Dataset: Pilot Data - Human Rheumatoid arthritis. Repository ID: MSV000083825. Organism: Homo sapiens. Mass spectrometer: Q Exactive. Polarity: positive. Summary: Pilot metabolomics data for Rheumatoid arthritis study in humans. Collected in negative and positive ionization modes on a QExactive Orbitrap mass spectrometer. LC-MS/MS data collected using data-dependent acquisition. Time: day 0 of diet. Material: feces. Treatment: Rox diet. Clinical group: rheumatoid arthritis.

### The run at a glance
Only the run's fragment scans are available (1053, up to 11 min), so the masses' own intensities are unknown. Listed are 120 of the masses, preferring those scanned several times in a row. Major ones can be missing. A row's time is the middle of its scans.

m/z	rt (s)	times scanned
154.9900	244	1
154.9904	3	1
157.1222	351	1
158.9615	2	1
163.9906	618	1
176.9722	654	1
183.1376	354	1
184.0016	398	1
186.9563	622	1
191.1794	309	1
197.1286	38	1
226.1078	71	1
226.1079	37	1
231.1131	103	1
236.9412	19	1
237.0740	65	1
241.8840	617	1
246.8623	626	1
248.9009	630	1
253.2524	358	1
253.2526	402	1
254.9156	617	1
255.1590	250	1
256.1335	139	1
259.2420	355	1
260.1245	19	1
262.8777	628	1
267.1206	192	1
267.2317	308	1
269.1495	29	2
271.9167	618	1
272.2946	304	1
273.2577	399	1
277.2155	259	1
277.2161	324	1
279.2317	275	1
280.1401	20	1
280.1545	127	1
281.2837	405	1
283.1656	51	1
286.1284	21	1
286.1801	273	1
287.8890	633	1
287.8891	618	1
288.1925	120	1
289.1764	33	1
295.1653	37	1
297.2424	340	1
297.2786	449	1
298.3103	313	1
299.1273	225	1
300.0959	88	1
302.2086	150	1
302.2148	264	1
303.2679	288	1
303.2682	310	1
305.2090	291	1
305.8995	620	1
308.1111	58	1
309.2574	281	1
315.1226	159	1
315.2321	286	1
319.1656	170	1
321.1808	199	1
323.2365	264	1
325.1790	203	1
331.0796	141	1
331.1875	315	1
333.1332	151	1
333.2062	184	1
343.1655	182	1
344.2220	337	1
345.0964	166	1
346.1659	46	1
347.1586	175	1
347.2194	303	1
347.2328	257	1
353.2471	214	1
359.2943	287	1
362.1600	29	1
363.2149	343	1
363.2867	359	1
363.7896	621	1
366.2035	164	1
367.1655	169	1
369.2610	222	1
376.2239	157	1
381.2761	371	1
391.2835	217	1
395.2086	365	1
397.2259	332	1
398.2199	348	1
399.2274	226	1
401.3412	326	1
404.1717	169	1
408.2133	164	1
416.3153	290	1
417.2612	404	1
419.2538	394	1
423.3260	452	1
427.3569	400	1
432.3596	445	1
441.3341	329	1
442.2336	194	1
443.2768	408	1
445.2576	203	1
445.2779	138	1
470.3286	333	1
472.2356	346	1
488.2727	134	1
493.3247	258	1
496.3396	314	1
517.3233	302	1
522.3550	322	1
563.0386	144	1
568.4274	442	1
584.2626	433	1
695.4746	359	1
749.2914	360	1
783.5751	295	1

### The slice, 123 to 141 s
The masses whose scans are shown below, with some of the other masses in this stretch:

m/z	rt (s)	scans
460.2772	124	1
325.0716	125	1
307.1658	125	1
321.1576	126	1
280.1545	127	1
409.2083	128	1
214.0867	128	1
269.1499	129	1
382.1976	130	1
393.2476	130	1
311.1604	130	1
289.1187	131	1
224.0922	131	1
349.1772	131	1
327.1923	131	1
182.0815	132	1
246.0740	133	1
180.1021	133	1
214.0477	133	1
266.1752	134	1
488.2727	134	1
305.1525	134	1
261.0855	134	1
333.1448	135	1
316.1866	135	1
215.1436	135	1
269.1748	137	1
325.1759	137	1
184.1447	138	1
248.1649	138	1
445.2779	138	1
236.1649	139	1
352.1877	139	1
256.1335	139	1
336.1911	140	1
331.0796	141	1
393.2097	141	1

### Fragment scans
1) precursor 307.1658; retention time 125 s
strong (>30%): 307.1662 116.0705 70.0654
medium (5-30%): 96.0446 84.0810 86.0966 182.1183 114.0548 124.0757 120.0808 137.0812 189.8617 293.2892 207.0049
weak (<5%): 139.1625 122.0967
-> Tentative composition C16H23N2O4+. (p = 0.90) Class: Carboxylic acids and derivatives. This scan alone may not settle the call.

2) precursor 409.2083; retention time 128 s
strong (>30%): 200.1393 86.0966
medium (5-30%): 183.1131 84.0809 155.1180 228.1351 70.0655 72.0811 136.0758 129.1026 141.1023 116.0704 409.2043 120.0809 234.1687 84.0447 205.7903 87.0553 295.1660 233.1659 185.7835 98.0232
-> Peaks explained: 200.1393 C9H18N3O2+, 183.1131 C9H15N2O2+, 86.0966 C5H12N+, 84.0809 C5H10N+. [M+H]+ of C19H28N4O6; a weak lead is Asn-Ile-Tyr, CCC(C)C(NC(=O)C(N)CC(N)=O)C(=O)NC(Cc1ccc(O)cc1)C(=O)O or something close to it. (p = 0.52). Class: Polypeptides.
Ranked candidates for C19H28N4O6 [M+H]+: Asn-Ile-Tyr, CCC(C)C(NC(=O)C(N)CC(N)=O)C(=O)NC(Cc1ccc(O)cc1)C(=O)O 0.18; Asn-Leu-Tyr, CC(C)CC(NC(=O)C(N)CC(N)=O)C(=O)NC(Cc1ccc(O)cc1)C(=O)O 0.04; Ile-Asn-Tyr, CCC(C)C(N)C(=O)NC(CC(N)=O)C(=O)NC(Cc1ccc(O)cc1)C(=O)O 0.04; none of these 0.74

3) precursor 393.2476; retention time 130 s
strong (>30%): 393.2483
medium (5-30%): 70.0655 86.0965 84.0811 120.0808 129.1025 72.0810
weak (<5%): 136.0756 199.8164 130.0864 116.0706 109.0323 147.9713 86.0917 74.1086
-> Fragments: 120.0808 C8H10N+, 86.0965 C5H12N+, 84.0811 C5H10N+, 70.0655 C4H8N+. Tentative composition C20H33N4O4+. (p = 0.54)

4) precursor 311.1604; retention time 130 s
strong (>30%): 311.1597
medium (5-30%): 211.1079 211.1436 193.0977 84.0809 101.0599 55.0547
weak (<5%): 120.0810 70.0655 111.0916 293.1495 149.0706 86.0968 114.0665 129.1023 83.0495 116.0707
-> Neutral losses: H2O to 293.1495. Candidate ion formulas, none certain: C15H23N2O5+ 0.88. If right, neutral C15H22N2O5, [M+H]+. If C15H23N2O5+: assigned ions: 211.1436 C11H19N2O2+, 211.1079 C10H15N2O3+. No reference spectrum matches.

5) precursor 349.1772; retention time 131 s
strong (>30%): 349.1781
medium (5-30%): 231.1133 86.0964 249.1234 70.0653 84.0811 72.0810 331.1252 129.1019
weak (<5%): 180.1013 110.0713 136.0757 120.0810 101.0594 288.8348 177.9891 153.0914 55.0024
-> Fragments with one fitting formula: 129.1019 C6H13N2O+, 86.0964 C5H12N+, 84.0811 C5H10N+, 72.0810 C4H10N+, 70.0653 C4H8N+. No formula scored well. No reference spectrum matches.

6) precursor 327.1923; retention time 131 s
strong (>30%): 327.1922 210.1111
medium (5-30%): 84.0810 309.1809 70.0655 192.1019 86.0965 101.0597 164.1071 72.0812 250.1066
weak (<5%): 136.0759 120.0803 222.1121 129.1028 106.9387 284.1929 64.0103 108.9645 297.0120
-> Neutral losses: H2O to 309.1809. Assigned product ions: 309.1809 C16H25N2O4+, 84.0810 C5H10N+, 70.0655 C4H8N+. Ion formula C16H27N2O5+; adduct and structure open. (p = 0.97) Class: Carboxylic acids and derivatives.

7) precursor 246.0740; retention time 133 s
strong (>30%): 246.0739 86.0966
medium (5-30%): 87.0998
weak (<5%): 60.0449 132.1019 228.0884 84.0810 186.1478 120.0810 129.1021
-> Ion formula C11H13NNaO4+; adduct and structure open. Another ion of the same compound would help confirm this.

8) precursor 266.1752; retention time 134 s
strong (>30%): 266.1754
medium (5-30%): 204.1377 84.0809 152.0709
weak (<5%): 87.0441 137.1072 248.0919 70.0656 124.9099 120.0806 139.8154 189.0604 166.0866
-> Fragments: 204.1377 C13H18NO+, 152.0709 C8H10NO2+, 120.0806 C8H10N+, 87.0441 C4H7O2+, 84.0809 C5H10N+, 70.0656 C4H8N+. Likely formula C15H23NO3 ([M+H]+, ion C15H24NO3+). (p = 0.72)

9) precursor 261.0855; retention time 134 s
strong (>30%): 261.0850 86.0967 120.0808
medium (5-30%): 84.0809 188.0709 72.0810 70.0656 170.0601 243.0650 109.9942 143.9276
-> Fragments with one fitting formula: 120.0808 C8H10N+, 86.0967 C5H12N+, 84.0809 C5H10N+, 72.0810 C4H10N+, 70.0656 C4H8N+. No formula scored well. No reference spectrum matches.

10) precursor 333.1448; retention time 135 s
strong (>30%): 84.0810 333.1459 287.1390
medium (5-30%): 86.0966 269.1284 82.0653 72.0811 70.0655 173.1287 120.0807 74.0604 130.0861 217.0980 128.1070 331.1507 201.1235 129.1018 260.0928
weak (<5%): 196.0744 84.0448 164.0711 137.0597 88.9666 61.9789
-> Neutral losses: CH2O2 to 287.1390, CH2O2 + H2O to 269.1284. Tentative composition C17H21N2O5+. Another ion of the same compound would help confirm this. (p = 0.50)

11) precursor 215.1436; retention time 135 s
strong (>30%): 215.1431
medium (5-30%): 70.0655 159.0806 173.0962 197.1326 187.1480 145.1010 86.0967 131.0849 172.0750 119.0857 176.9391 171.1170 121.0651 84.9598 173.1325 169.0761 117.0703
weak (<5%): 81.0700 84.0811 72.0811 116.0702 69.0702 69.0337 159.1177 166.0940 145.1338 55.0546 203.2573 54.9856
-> Neutral losses: H2O to 197.1326, CO to 187.1480, C3H6 to 173.0962, C4H8 to 159.0806. Fragments with one fitting formula: 173.1325 C13H17+, 171.1170 C13H15+, 145.1010 C11H13+, 121.0651 C8H9O+, 119.0857 C9H11+. No formula scored well. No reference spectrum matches.

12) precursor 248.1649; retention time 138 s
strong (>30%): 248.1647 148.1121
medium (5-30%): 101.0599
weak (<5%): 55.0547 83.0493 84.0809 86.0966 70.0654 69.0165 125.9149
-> Fragment formulas: 148.1121 C10H14N+, 101.0599 C5H9O2+, 86.0966 C5H12N+, 84.0809 C5H10N+, 83.0493 C5H7O+, 55.0547 C4H7+. Ion formula C15H22NO2+; adduct and structure open. (p = 1.00)

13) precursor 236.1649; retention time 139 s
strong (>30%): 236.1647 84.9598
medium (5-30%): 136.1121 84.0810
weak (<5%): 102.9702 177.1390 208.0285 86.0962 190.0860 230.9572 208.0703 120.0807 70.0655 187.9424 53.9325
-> Fragments with one fitting formula: 136.1121 C9H14N+, 120.0807 C8H10N+, 86.0962 C5H12N+, 84.0810 C5H10N+, 70.0655 C4H8N+. No formula scored well. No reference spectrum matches.

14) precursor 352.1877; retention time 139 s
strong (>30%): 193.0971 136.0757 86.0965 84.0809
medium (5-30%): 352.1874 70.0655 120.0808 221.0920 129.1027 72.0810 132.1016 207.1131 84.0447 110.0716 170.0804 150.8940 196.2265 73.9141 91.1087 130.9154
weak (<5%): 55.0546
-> Peaks explained: 193.0971 C10H13N2O2+, 136.0757 C8H10NO+, 120.0808 C8H10N+, 86.0965 C5H12N+, 84.0809 C5H10N+, 70.0655 C4H8N+. [M+H]+ of C17H25N3O5; a weak lead is Tyr-Gly-Leu, CC(C)CC(NC(=O)CNC(=O)C(N)Cc1ccc(O)cc1)C(=O)O or something close to it. (p = 0.51).
Ranked candidates for C17H25N3O5 [M+H]+: Tyr-Gly-Leu, CC(C)CC(NC(=O)CNC(=O)C(N)Cc1ccc(O)cc1)C(=O)O 0.23; Tyr-Gly-Ile, CCC(C)C(NC(=O)CNC(=O)C(N)Cc1ccc(O)cc1)C(=O)O 0.07; none of these 0.70

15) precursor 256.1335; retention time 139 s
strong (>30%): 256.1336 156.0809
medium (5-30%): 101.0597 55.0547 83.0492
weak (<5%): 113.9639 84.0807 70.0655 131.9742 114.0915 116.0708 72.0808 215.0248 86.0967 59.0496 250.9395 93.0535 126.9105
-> Assigned product ions: 156.0809 C11H10N+, 101.0597 C5H9O2+. Likely formula C16H18NO2 ([M]+, ion C16H18NO2+). (p = 0.91). Class: Pyridines and derivatives.
Ranked candidates for C16H18NO2 [M]+: O=C(O)CCCC[n+]1ccc(-c2ccccc2)cc1 (in silico) 0.18; none of these 0.82

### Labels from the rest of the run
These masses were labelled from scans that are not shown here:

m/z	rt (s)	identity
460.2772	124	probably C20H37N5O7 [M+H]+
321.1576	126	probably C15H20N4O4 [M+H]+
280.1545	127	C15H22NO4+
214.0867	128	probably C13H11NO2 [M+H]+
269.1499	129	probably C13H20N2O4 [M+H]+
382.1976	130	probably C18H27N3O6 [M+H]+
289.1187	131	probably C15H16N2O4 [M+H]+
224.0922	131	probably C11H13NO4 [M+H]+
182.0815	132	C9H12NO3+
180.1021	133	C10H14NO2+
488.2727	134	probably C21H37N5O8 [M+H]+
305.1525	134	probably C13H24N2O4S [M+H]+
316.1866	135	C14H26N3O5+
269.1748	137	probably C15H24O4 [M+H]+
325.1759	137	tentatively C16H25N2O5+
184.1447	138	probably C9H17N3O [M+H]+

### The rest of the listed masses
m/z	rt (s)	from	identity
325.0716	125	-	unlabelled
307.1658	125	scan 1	tentatively C16H23N2O4+
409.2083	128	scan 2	tentatively Asn-Ile-Tyr or an isomer, C19H28N4O6 [M+H]+
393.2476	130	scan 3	tentatively C20H33N4O4+
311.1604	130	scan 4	unlabelled
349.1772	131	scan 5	unlabelled
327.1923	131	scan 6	C16H27N2O5+
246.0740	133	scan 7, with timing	probably [M+Na]+ of the molecule that gives 224.0922 (C11H13NO4)
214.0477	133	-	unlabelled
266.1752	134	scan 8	probably C15H23NO3 [M+H]+
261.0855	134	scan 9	unlabelled
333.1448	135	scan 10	tentatively C17H21N2O5+
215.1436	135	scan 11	unlabelled
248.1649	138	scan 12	C15H22NO2+
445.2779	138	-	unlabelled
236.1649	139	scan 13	unlabelled
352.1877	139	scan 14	tentatively Tyr-Gly-Leu or an isomer, C17H25N3O5 [M+H]+
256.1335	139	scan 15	probably C16H18NO2 [M]+
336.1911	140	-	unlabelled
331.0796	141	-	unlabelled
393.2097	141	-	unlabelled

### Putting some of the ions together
- At 131 s, 2 masses probably come from one molecule, C11H13NO4: 224.0922 [M+H]+ and 246.0740 [M+Na]+.